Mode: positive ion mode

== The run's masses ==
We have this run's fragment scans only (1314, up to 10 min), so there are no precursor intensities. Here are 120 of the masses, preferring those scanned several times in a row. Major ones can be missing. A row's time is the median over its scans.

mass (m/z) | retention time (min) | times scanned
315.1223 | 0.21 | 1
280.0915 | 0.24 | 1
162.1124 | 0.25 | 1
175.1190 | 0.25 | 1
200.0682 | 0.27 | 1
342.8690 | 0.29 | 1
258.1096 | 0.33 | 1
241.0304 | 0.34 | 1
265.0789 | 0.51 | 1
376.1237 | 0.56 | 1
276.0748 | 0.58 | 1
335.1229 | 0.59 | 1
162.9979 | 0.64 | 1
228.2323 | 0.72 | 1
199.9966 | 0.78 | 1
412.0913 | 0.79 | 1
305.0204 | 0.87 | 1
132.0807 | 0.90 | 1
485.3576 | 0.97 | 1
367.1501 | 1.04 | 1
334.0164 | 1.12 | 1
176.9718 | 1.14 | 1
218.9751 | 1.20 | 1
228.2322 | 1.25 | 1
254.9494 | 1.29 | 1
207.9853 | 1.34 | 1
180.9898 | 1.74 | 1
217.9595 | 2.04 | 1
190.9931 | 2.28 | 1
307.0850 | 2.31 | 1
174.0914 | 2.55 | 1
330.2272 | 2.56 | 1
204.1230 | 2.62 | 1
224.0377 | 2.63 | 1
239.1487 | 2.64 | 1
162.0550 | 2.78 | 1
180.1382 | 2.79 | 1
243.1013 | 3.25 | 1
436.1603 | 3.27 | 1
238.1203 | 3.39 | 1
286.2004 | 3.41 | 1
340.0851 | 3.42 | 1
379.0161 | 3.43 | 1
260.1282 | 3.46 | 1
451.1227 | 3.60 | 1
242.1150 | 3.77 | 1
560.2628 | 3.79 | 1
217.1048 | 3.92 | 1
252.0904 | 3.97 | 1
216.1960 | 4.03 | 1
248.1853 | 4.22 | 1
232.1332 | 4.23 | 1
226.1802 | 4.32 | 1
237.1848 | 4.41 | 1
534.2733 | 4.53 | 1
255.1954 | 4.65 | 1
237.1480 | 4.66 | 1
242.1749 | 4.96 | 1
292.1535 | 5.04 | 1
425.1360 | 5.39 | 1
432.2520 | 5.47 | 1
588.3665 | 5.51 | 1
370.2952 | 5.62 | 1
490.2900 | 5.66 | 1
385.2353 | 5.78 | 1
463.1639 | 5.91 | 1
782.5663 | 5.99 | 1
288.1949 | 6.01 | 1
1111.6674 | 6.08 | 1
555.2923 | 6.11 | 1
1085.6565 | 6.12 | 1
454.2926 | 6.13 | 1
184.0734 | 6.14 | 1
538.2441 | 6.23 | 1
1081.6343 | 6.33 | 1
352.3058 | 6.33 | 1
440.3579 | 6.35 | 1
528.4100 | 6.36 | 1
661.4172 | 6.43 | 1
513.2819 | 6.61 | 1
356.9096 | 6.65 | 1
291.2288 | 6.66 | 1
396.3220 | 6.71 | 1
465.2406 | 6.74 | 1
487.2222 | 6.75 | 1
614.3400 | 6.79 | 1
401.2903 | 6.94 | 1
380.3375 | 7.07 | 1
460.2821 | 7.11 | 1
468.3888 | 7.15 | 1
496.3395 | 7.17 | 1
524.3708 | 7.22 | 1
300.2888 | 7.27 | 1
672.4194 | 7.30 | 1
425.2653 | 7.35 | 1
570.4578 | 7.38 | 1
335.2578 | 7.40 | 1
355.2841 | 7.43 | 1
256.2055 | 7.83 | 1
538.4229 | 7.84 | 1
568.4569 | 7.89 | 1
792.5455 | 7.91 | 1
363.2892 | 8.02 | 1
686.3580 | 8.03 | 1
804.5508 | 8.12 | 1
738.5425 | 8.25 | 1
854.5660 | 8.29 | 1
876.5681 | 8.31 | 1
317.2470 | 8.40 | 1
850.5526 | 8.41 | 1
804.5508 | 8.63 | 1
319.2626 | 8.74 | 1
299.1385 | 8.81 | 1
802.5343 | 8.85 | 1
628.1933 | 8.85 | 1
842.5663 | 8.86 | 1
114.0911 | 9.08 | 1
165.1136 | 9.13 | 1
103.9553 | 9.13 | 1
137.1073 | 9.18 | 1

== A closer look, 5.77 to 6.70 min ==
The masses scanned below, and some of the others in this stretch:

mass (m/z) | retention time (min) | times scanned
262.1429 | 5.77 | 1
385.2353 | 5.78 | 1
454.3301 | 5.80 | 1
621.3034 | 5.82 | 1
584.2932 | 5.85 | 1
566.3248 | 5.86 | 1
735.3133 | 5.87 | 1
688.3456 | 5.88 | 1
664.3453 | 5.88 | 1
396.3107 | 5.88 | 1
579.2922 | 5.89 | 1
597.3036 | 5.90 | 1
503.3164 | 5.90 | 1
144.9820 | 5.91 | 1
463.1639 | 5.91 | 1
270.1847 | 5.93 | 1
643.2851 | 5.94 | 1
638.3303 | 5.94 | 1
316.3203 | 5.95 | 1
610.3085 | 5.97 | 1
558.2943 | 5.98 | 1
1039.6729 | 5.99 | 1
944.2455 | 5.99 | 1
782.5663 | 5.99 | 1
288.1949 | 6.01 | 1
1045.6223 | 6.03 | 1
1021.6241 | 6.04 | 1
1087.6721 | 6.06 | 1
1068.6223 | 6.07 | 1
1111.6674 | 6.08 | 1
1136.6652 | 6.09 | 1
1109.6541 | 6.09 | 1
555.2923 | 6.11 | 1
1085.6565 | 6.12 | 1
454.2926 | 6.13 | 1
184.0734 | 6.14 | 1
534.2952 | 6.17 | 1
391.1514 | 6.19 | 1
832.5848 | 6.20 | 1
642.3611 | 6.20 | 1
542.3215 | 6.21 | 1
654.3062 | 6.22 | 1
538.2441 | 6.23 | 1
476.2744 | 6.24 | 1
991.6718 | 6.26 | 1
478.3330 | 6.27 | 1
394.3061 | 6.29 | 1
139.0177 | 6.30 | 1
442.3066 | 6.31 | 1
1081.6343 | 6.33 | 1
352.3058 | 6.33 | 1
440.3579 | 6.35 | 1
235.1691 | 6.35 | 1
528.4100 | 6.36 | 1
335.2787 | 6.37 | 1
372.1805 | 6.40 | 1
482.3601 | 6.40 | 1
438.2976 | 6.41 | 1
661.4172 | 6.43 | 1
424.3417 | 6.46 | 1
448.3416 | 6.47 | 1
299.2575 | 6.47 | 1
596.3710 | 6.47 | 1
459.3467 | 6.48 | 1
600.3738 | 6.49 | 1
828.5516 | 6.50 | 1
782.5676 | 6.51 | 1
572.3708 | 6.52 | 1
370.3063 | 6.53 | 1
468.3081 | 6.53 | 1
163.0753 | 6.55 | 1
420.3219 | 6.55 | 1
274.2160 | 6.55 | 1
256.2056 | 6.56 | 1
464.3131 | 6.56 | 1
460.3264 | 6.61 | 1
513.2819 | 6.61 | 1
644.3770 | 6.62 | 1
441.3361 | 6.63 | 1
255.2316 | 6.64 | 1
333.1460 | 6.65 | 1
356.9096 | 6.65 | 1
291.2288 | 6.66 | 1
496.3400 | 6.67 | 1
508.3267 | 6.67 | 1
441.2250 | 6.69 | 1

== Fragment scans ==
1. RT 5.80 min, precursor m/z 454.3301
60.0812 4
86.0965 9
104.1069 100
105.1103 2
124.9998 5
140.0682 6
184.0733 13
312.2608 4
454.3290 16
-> Probably LPC O-14:0, C22H48NO6P, as [M+H]+.
Peaks: 454.3290 C22H49NO6P+ precursor; 184.0733 C5H15NO4P+; 124.9998 C2H6O4P+; 104.1069 C5H14NO+; 86.0965 C5H12N+

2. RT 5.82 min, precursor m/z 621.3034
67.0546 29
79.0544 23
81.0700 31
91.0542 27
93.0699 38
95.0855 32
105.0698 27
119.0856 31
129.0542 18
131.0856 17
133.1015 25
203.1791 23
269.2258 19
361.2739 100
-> Tentatively the lipid LPI 20:4 (C29H49O12P, [M+H]+).
Peaks: 361.2739 C23H37O3+; 269.2258 C20H29+; 203.1791 C15H23+; 133.1015 C10H13+; 131.0856 C10H11+; 129.0542 C6H9O3+; 119.0856 C9H11+; 105.0698 C8H9+; 95.0855 C7H11+; 93.0699 C7H9+; 91.0542 C7H7+; 81.0700 C6H9+; 79.0544 C6H7+; 67.0546 C5H7+

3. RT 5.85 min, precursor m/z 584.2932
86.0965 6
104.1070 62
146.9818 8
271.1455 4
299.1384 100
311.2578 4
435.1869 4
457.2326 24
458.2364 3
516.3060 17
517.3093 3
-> Small ions: 104.1070 C5H14NO+, 86.0965 C5H12N+. Possible markers: 104.1070 (choline).

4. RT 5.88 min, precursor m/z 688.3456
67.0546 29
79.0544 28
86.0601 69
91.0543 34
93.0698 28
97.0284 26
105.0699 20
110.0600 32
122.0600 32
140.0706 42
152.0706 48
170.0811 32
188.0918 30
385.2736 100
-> [M+H]+ of C33H54NO12P; a weak lead is CCC=CCC=CCC=CCC=CCC=CCC=CCCC(=O)OC(CO)COP(=O)(O)OCCNCC1(O)OCC(O)C(O)C1O or something close to it.
Peaks: 385.2736 C25H37O3+; 188.0918 C8H14NO4+; 170.0811 C8H12NO3+; 152.0706 C8H10NO2+; 140.0706 C7H10NO2+; 122.0600 C7H8NO+; 110.0600 C6H8NO+; 105.0699 C8H9+; 97.0284 C5H5O2+; 93.0698 C7H9+; 91.0543 C7H7+; 86.0601 C4H8NO+; 79.0544 C6H7+; 67.0546 C5H7+

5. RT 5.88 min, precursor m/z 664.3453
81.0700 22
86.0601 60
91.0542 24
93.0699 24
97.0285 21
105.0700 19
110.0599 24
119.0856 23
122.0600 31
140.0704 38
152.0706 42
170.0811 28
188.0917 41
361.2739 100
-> Likely formula C31H54NO12P ([M+H]+, ion C31H55NO12P+).
Peaks: 361.2739 C23H37O3+; 188.0917 C8H14NO4+; 170.0811 C8H12NO3+; 152.0706 C8H10NO2+; 140.0704 C7H10NO2+; 122.0600 C7H8NO+; 119.0856 C9H11+; 110.0599 C6H8NO+; 105.0700 C8H9+; 97.0285 C5H5O2+; 93.0699 C7H9+; 91.0542 C7H7+; 86.0601 C4H8NO+; 81.0700 C6H9+
Possible structures for C31H54NO12P [M+H]+ (probability): CCCCCC=CCC=CCC=CCC=CCCCC(=O)OC(CO)COP(=O)(O)OCCNCC1(O)OCC(O)C(O)C1O (in silico), p=0.14; CCCCCC=CCC=CCC=CCC=CCCCC(=O)OCC(O)COP(=O)(O)OCCNCC1(O)OCC(O)C(O)C1O (in silico), p=0.08; something else, p=0.78

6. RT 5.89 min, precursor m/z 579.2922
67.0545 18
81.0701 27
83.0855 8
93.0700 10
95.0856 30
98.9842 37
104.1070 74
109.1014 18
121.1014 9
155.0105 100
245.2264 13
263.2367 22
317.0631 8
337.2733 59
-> Tentatively the lipid LPI 18:2 (C27H49O12P, [M+H-H2O]+).
Peaks: 337.2733 C21H37O3+; 317.0631 C9H18O10P+; 263.2367 C18H31O+; 245.2264 C18H29+; 155.0105 C3H8O5P+; 121.1014 C9H13+; 109.1014 C8H13+; 98.9842 H4O4P+; 95.0856 C7H11+; 93.0700 C7H9+; 83.0855 C6H11+; 81.0701 C6H9+; 67.0545 C5H7+

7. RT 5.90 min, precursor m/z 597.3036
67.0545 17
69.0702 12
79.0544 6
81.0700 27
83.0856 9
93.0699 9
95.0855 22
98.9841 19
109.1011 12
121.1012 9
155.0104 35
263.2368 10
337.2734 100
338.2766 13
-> Comes out with scan 6, and the two masses fit one molecule, C27H49O12P, as [M+H-H2O]+ there and [M+H]+ here. Tentatively the lipid LPI 18:2 (C27H49O12P, [M+H]+).
Peaks: 337.2734 C21H37O3+; 263.2368 C18H31O+; 155.0104 C3H8O5P+; 121.1012 C9H13+; 109.1011 C8H13+; 98.9841 H4O4P+; 95.0855 C7H11+; 93.0699 C7H9+; 83.0856 C6H11+; 81.0700 C6H9+; 79.0544 C6H7+; 69.0702 C5H9+; 67.0545 C5H7+

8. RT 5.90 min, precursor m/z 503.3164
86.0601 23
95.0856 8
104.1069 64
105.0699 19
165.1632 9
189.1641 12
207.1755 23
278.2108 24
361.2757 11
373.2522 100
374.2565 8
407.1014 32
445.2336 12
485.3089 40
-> Small ions: 165.1632 C12H21+, 105.0699 C8H9+, 104.1069 C5H14NO+, 95.0856 C7H11+, 86.0601 C4H8NO+. Possible markers: 104.1069 (choline).

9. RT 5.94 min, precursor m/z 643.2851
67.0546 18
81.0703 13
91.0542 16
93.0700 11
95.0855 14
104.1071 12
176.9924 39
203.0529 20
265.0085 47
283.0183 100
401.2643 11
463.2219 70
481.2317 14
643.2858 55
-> Tentatively the lipid LPI 20:4 (C29H49O12P, [M+Na]+).
Peaks: 643.2858 C29H49NaO12P+ precursor; 481.2317 C23H39NaO7P+; 463.2219 C23H37NaO6P+; 283.0183 C6H13NaO9P+; 265.0085 C6H11NaO8P+; 203.0529 C6H12NaO6+; 176.9924 C3H7NaO5P+; 95.0855 C7H11+; 93.0700 C7H9+; 91.0542 C7H7+; 81.0703 C6H9+; 67.0546 C5H7+

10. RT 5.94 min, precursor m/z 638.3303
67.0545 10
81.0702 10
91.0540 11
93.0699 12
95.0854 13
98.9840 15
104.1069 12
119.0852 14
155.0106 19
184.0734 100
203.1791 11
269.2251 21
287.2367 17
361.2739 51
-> Appears at about the same time as scan 9, and together they fit one molecule, C29H49O12P, as [M+Na]+ there and [M+NH4]+ here. So this ion is probably C29H53NO12P+.
Peaks: 361.2739 C23H37O3+; 287.2367 C20H31O+; 203.1791 C15H23+; 184.0734 C5H15NO4P+; 155.0106 C3H8O5P+; 119.0852 C9H11+; 98.9840 H4O4P+; 95.0854 C7H11+; 93.0699 C7H9+; 91.0540 C7H7+; 81.0702 C6H9+; 67.0545 C5H7+

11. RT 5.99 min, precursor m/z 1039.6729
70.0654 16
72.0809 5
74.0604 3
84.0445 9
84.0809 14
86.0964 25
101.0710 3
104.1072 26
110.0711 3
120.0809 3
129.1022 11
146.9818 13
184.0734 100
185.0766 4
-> Ion formula probably C52H101N2O14P2+. Likely class: Glycerophospholipids.
Peaks: 184.0734 C5H15NO4P+; 129.1022 C6H13N2O+; 104.1072 C5H14NO+; 86.0964 C5H12N+; 84.0809 C5H10N+; 84.0445 C4H6NO+; 72.0809 C4H10N+; 70.0654 C4H8N+

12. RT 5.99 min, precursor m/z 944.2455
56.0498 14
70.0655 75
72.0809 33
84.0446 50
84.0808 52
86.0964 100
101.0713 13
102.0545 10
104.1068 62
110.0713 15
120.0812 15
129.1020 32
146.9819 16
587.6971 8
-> Small ions: 129.1020 C6H13N2O+, 120.0812 C8H10N+, 110.0713 C5H8N3+, 104.1068 C5H14NO+, 102.0545 C4H8NO2+, 101.0713 C4H9N2O+, 86.0964 C5H12N+, 84.0808 C5H10N+, 84.0446 C4H6NO+, 72.0809 C4H10N+, 70.0655 C4H8N+, 56.0498 C3H6N+. Possible markers: 104.1068 (choline), 86.0964 (leucine or isoleucine immonium), 84.0808 (lysine or pipecolate immonium).

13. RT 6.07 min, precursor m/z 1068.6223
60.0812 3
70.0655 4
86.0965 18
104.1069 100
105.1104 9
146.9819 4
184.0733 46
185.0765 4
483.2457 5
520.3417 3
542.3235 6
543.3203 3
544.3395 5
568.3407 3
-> Small ions: 104.1069 C5H14NO+, 86.0965 C5H12N+. Possible markers: 104.1069 (choline).

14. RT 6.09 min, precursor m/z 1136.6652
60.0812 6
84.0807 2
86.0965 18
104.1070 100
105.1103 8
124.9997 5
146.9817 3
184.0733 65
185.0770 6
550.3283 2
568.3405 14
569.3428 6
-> Small ions: 104.1070 C5H14NO+, 86.0965 C5H12N+, 60.0812 C3H10N+. Possible markers: 104.1070 (choline).

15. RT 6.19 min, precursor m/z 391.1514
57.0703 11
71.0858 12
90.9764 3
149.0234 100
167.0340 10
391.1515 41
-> The ion is C22H24NaO5+. Another ion of the same compound would help confirm this.
Peaks: 391.1515 C22H24NaO5+ precursor; 167.0340 C8H7O4+; 149.0234 C8H5O3+; 71.0858 C5H11+; 57.0703 C4H9+

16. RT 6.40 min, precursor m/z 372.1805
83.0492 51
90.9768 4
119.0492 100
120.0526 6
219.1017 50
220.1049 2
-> Likely formula C21H22O5 ([M+NH4]+, ion C21H26NO5+).
Peaks: 219.1017 C13H15O3+; 119.0492 C8H7O+; 83.0492 C5H7O+
Possible structures for C21H22O5 [M+NH4]+ (probability): Cc1ccc(C(=O)OC2COC(C)C2OC(=O)c2ccc(C)cc2)cc1 (in silico), p=0.04; Cc1ccc(C(=O)OCC2CCC(OC(=O)c3ccc(C)cc3)O2)cc1, p=0.04; Cc1ccc(C(=O)OCC2OCCC2OC(=O)c2ccc(C)cc2)cc1 (in silico), p=0.03; something else, p=0.89

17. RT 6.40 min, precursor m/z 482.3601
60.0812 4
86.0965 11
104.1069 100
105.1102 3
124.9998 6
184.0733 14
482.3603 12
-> Lipid LPC O-16:0 (C24H52NO6P, [M+H]+), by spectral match. (ether lysophosphatidylcholine).
Peaks: 482.3603 C24H53NO6P+ precursor; 184.0733 C5H15NO4P+; 124.9998 C2H6O4P+; 104.1069 C5H14NO+; 86.0965 C5H12N+; 60.0812 C3H10N+

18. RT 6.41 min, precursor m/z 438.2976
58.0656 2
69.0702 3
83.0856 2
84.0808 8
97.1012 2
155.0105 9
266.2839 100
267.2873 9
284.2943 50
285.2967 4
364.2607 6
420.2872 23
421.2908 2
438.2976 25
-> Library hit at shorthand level: LPE O-16:1 | C21H44NO6P | [M+H]+. The chain is known only by its carbons and double bonds.
Peaks: 438.2976 C21H45NO6P+ precursor; 420.2872 C21H43NO5P+ (H2O lost); 364.2607 C18H39NO4P+ (C3H6O2 lost); 284.2943 C18H38NO+; 266.2839 C18H36N+; 155.0105 C3H8O5P+; 97.1012 C7H13+; 84.0808 C5H10N+; 83.0856 C6H11+

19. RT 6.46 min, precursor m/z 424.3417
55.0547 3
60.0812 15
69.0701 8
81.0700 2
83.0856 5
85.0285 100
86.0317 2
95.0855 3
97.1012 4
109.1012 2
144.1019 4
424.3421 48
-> The ion is C25H46NO4+.
Peaks: 424.3421 C25H46NO4+ precursor; 85.0285 C4H5O2+; 83.0856 C6H11+; 69.0701 C5H9+; 60.0812 C3H10N+

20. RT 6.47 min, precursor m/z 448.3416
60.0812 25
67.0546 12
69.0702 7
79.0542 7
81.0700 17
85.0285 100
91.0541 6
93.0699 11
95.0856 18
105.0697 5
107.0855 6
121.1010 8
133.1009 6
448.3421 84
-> Lipid CAR 20:4 (C27H45NO4, [M+H]+), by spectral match. (acylcarnitine).
Peaks: 448.3421 C27H46NO4+ precursor; 133.1009 C10H13+; 121.1010 C9H13+; 107.0855 C8H11+; 105.0697 C8H9+; 95.0856 C7H11+; 93.0699 C7H9+; 91.0541 C7H7+; 85.0285 C4H5O2+; 81.0700 C6H9+; 79.0542 C6H7+; 69.0702 C5H9+; 67.0546 C5H7+; 60.0812 C3H10N+

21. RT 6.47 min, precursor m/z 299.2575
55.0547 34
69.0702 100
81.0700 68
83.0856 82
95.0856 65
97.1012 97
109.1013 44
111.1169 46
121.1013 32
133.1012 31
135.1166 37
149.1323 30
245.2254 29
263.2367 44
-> The ion is C18H35O3+.
Peaks: 263.2367 C18H31O+ (2 H2O lost); 245.2254 C18H29+ (3 H2O lost); 149.1323 C11H17+; 135.1166 C10H15+; 133.1012 C10H13+; 121.1013 C9H13+; 111.1169 C8H15+; 109.1013 C8H13+; 97.1012 C7H13+; 95.0856 C7H11+; 83.0856 C6H11+; 81.0700 C6H9+; 69.0702 C5H9+; 55.0547 C4H7+

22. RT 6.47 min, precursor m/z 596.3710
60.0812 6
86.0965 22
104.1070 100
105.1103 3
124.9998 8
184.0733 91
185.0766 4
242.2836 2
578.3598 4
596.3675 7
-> [M+H]+ of LPC 24:6, C32H54NO7P (rule-based lipid annotation).
Peaks: 596.3675 C32H55NO7P+ precursor; 184.0733 C5H15NO4P+; 124.9998 C2H6O4P+; 104.1070 C5H14NO+; 86.0965 C5H12N+; 60.0812 C3H10N+

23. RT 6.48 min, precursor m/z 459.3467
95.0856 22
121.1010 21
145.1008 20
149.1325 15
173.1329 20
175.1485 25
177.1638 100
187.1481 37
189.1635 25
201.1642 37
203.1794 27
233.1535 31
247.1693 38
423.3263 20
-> Likely formula C29H46O4 ([M+H]+, ion C29H47O4+). Likely class: Prenol lipids.
Peaks: 423.3263 C29H43O2+ (2 H2O lost); 247.1693 C16H23O2+; 233.1535 C15H21O2+; 203.1794 C15H23+; 201.1642 C15H21+; 189.1635 C14H21+; 187.1481 C14H19+; 177.1638 C13H21+; 175.1485 C13H19+; 173.1329 C13H17+; 149.1325 C11H17+; 145.1008 C11H13+; 121.1010 C9H13+; 95.0856 C7H11+

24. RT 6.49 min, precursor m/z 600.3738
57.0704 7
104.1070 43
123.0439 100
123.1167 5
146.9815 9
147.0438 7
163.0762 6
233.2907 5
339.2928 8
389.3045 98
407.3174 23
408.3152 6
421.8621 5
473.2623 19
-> The ion is C31H54NO10+.
Peaks: 473.2623 C23H39NO9+•; 407.3174 C25H43O4+; 389.3045 C25H41O3+; 163.0762 C10H11O2+; 147.0438 C9H7O2+; 123.1167 C9H15+; 123.0439 C7H7O2+; 57.0704 C4H9+

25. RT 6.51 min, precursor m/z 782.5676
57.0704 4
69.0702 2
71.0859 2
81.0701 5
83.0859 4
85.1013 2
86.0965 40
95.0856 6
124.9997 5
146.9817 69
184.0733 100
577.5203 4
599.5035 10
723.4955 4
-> The ion is C42H82NNaO8P+. Likely class: Glycerophospholipids.
Peaks: 723.4955 C39H73NaO8P+ (C3H9N lost); 146.9817 C2H5NaO4P+; 95.0856 C7H11+; 86.0965 C5H12N+; 81.0701 C6H9+; 57.0704 C4H9+

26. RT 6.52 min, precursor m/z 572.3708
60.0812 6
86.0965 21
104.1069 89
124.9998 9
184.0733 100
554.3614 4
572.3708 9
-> LPC 22:4, C30H54NO7P, [M+H]+; lysophosphatidylcholine by its class-specific fragments.
Peaks: 572.3708 C30H55NO7P+ precursor; 184.0733 C5H15NO4P+; 124.9998 C2H6O4P+; 104.1069 C5H14NO+; 86.0965 C5H12N+; 60.0812 C3H10N+

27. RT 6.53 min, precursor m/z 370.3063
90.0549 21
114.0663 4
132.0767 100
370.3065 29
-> Likely formula C20H39N3O3 ([M+H]+, ion C20H40N3O3+). Likely class: Carboxylic acids and derivatives.
Peaks: 370.3065 C20H40N3O3+ precursor; 132.0767 C4H10N3O2+; 90.0549 C3H8NO2+

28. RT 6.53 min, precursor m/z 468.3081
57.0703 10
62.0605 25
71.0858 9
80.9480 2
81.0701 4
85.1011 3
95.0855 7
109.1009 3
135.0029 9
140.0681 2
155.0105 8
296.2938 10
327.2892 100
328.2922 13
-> Lipid: LPE 17:0 (C22H46NO7P, [M+H]+).
Peaks: 327.2892 C20H39O3+; 296.2938 C19H38NO+; 155.0105 C3H8O5P+; 95.0855 C7H11+; 71.0858 C5H11+; 62.0605 C2H8NO+; 57.0703 C4H9+

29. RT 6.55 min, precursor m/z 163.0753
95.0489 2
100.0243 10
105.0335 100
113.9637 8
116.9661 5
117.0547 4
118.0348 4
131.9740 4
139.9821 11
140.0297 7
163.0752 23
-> The ion is C10H11O2+.
Peaks: 163.0752 C10H11O2+ precursor; 105.0335 C7H5O+ (C3H6O lost)
Possible structures (probability): 3-hydroxypropyl benzoate, O=C(OCCCO)c1ccccc1 as [M+H-H2O]+, p=0.05; Benzoylacetone, CC(=O)CC(=O)c1ccccc1 as [M+H]+, p=0.05; Allyl benzoate, C=CCOC(=O)c1ccccc1 as [M+H]+, p=0.04; something else, p=0.86

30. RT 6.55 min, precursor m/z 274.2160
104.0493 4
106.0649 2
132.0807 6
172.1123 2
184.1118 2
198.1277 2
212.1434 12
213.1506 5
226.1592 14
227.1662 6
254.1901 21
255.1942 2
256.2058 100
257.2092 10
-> Ion formula probably C18H28NO+.
Peaks: 256.2058 C18H26N+ (H2O lost); 226.1592 C16H20N+; 212.1434 C15H18N+; 132.0807 C9H10N+

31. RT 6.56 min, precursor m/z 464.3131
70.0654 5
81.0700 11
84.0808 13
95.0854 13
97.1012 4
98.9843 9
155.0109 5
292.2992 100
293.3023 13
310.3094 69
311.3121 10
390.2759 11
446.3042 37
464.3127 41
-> Likely formula C23H46NO6P ([M+H]+, ion C23H47NO6P+).
Peaks: 464.3127 C23H47NO6P+ precursor; 446.3042 C23H45NO5P+ (H2O lost); 390.2759 C20H41NO4P+ (C3H6O2 lost); 310.3094 C20H40NO+; 292.2992 C20H38N+; 155.0109 C3H8O5P+; 98.9843 H4O4P+; 97.1012 C7H13+; 95.0854 C7H11+; 84.0808 C5H10N+; 81.0700 C6H9+; 70.0654 C4H8N+
Possible structures for C23H46NO6P [M+H]+ (probability): CCCCCC=CCC=CCCCCCCCCNCCOP(=O)(O)OCC(O)CO (in silico), p=0.13; something else, p=0.87

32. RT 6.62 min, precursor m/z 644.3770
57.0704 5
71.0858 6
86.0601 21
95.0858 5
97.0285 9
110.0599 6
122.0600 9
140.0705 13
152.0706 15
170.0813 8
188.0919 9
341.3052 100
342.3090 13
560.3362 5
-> Likely formula C29H58NO12P ([M+H]+, ion C29H59NO12P+). Likely class: Glycerophospholipids.
Peaks: 560.3362 C28H51NO8P+; 341.3052 C21H41O3+; 188.0919 C8H14NO4+; 170.0813 C8H12NO3+; 152.0706 C8H10NO2+; 140.0705 C7H10NO2+; 122.0600 C7H8NO+; 110.0599 C6H8NO+; 97.0285 C5H5O2+; 95.0858 C7H11+; 86.0601 C4H8NO+; 71.0858 C5H11+; 57.0704 C4H9+
Possible structures for C29H58NO12P [M+H]+ (probability): CCCCCCCCCCCCCCCCCC(=O)OCC(O)COP(=O)(O)OCCNCC1(O)OCC(O)C(O)C1O, p=0.20; CCCCCCCCCCCCCCCCCC(=O)OC(CO)COP(=O)(O)OCCNCC1(O)OCC(O)C(O)C1O, p=0.07; CCCCCCCCCCCCCCCCCC(=O)OCC(O)COP(=O)(O)OCCNC1OC(CO)C(O)C(O)C1O (in silico), p=0.06; something else, p=0.67

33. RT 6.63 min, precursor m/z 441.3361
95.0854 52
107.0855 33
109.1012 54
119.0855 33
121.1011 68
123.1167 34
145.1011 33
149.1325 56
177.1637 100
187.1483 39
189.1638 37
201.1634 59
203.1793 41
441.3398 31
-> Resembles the [M+H-2H2O]+ spectrum of Obeticholic acid (CCC1C(O)C2C3CCC(C(C)CCC(=O)O)C3(C)CCC2C2(C)CCC(O)CC12, m/z 385.3101); the precursor differs by +C3H4O. That gives C29H45O3+. The scaffold is a hypothesis.
Peaks: 441.3398 C29H45O3+ precursor; 203.1793 C15H23+; 201.1634 C15H21+; 189.1638 C14H21+; 187.1483 C14H19+; 177.1637 C13H21+; 149.1325 C11H17+; 145.1011 C11H13+; 123.1167 C9H15+; 121.1011 C9H13+; 119.0855 C9H11+; 109.1012 C8H13+; 107.0855 C8H11+; 95.0854 C7H11+

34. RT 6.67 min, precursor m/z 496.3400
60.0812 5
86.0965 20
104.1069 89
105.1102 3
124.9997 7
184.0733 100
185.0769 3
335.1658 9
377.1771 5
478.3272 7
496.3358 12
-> Fragments are those of a lysophosphatidylcholine. Mass fits LPC 16:0, C24H50NO7P, as [M+H]+.
Peaks: 496.3358 C24H51NO7P+ precursor; 184.0733 C5H15NO4P+; 124.9997 C2H6O4P+; 104.1069 C5H14NO+; 86.0965 C5H12N+; 60.0812 C3H10N+

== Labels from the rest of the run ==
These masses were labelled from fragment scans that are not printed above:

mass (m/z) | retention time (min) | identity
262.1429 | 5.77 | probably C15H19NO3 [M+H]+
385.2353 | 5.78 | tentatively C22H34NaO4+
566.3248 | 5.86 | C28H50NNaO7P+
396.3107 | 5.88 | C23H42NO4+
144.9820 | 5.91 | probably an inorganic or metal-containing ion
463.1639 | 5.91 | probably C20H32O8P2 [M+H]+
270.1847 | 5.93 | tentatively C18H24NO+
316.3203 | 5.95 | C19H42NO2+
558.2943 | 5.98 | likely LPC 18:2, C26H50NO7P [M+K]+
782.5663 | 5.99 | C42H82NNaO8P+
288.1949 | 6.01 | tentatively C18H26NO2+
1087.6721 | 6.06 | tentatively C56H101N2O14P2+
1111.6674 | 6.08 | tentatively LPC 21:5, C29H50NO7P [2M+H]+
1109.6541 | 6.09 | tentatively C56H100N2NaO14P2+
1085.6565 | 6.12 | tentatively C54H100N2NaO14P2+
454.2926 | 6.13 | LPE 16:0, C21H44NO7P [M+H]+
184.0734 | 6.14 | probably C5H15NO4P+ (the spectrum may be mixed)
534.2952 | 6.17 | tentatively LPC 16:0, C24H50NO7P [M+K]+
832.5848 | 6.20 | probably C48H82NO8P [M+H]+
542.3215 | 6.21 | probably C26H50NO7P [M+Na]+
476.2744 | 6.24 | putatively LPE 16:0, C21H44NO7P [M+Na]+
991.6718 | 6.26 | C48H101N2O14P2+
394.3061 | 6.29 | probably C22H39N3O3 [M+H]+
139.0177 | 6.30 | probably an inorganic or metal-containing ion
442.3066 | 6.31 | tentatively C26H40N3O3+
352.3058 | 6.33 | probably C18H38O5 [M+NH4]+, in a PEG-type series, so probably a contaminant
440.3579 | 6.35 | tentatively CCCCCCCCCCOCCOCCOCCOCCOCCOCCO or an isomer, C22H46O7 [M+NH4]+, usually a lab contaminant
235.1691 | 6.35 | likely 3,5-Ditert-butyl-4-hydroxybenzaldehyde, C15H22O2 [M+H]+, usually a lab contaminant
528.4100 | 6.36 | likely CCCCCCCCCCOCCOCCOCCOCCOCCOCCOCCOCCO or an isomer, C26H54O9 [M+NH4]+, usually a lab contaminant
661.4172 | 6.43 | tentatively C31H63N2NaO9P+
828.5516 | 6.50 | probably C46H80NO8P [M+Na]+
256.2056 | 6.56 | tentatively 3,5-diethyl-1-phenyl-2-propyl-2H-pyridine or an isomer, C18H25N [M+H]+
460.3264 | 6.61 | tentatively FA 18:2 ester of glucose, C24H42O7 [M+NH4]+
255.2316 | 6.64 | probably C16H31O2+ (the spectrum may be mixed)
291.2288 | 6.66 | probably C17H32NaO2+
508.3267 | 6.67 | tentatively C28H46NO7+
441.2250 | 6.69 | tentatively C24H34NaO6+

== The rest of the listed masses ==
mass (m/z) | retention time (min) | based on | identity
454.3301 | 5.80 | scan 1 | likely LPC O-14:0, C22H48NO6P [M+H]+
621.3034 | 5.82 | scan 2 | tentatively LPI 20:4, C29H49O12P [M+H]+
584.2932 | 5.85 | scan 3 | unlabelled
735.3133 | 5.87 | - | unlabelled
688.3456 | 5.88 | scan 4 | tentatively CCC=CCC=CCC=CCC=CCC=CCC=CCCC(=O)OC(CO)COP(=O)(O)OCCNCC1(O)OCC(O)C(O)C1O or an isomer, C33H54NO12P [M+H]+
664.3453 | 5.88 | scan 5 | probably C31H54NO12P [M+H]+
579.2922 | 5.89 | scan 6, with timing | probably [M+H-H2O]+ of the molecule that gives 597.3036 (tentatively LPI 18:2)
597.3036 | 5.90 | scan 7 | tentatively LPI 18:2, C27H49O12P [M+H]+
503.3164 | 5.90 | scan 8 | unlabelled
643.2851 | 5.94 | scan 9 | tentatively LPI 20:4, C29H49O12P [M+Na]+
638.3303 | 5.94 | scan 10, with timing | probably [M+NH4]+ of the molecule that gives 643.2851 (tentatively LPI 20:4)
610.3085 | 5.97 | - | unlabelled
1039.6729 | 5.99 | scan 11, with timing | probably [2M+H]+ of the molecule that gives 558.2943 (likely LPC 18:2)
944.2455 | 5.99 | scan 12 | unlabelled
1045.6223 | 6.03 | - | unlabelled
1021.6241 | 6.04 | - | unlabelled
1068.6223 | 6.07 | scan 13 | unlabelled
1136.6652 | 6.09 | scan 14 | unlabelled
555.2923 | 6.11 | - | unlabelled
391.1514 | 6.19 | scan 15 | probably C22H24NaO5+
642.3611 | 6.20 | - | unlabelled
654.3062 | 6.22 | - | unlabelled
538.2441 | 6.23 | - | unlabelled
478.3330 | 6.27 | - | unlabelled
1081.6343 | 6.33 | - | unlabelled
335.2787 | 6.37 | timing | probably [M+H]+ of the molecule that gives 352.3058 (C18H38O5), in a PEG-type series, so probably a contaminant
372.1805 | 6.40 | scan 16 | probably C21H22O5 [M+NH4]+
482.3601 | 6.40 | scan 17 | putatively LPC O-16:0, C24H52NO6P [M+H]+
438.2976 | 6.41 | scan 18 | putatively LPE O-16:1, C21H44NO6P [M+H]+
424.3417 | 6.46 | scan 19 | C25H46NO4+
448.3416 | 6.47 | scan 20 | putatively CAR 20:4, C27H45NO4 [M+H]+
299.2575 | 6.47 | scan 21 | C18H35O3+
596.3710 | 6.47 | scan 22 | LPC 24:6, C32H54NO7P [M+H]+
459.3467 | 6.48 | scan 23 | probably C29H46O4 [M+H]+
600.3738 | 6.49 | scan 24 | C31H54NO10+
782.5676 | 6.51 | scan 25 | C42H82NNaO8P+
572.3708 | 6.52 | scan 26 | LPC 22:4, C30H54NO7P [M+H]+
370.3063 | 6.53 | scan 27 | probably C20H39N3O3 [M+H]+
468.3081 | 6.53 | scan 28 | LPE 17:0, C22H46NO7P [M+H]+
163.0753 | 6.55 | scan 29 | C10H11O2+
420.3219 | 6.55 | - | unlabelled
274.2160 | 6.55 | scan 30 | tentatively C18H28NO+
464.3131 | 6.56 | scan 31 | probably C23H46NO6P [M+H]+
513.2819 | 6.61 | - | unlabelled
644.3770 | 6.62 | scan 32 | probably C29H58NO12P [M+H]+
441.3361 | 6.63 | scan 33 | C29H45O3+
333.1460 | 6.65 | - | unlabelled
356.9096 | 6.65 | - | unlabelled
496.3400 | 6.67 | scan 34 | LPC 16:0, C24H50NO7P [M+H]+

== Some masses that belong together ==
- At 5.90 min, 2 masses probably come from one molecule, tentatively LPI 18:2 (C27H49O12P): 597.3036 [M+H]+ and 579.2922 [M+H-H2O]+.
- At 5.94 min, 2 masses probably come from one molecule, tentatively LPI 20:4 (C29H49O12P): 643.2851 [M+Na]+ and 638.3303 [M+NH4]+.
- At 5.98 min, 2 masses probably come from one molecule, likely LPC 18:2 (C26H50NO7P): 558.2943 [M+K]+ and 1039.6729 [2M+H]+.
- At 6.33 min, 2 masses probably come from one molecule, C18H38O5, in a PEG-type series, so probably a contaminant: 352.3058 [M+NH4]+ and 335.2787 [M+H]+.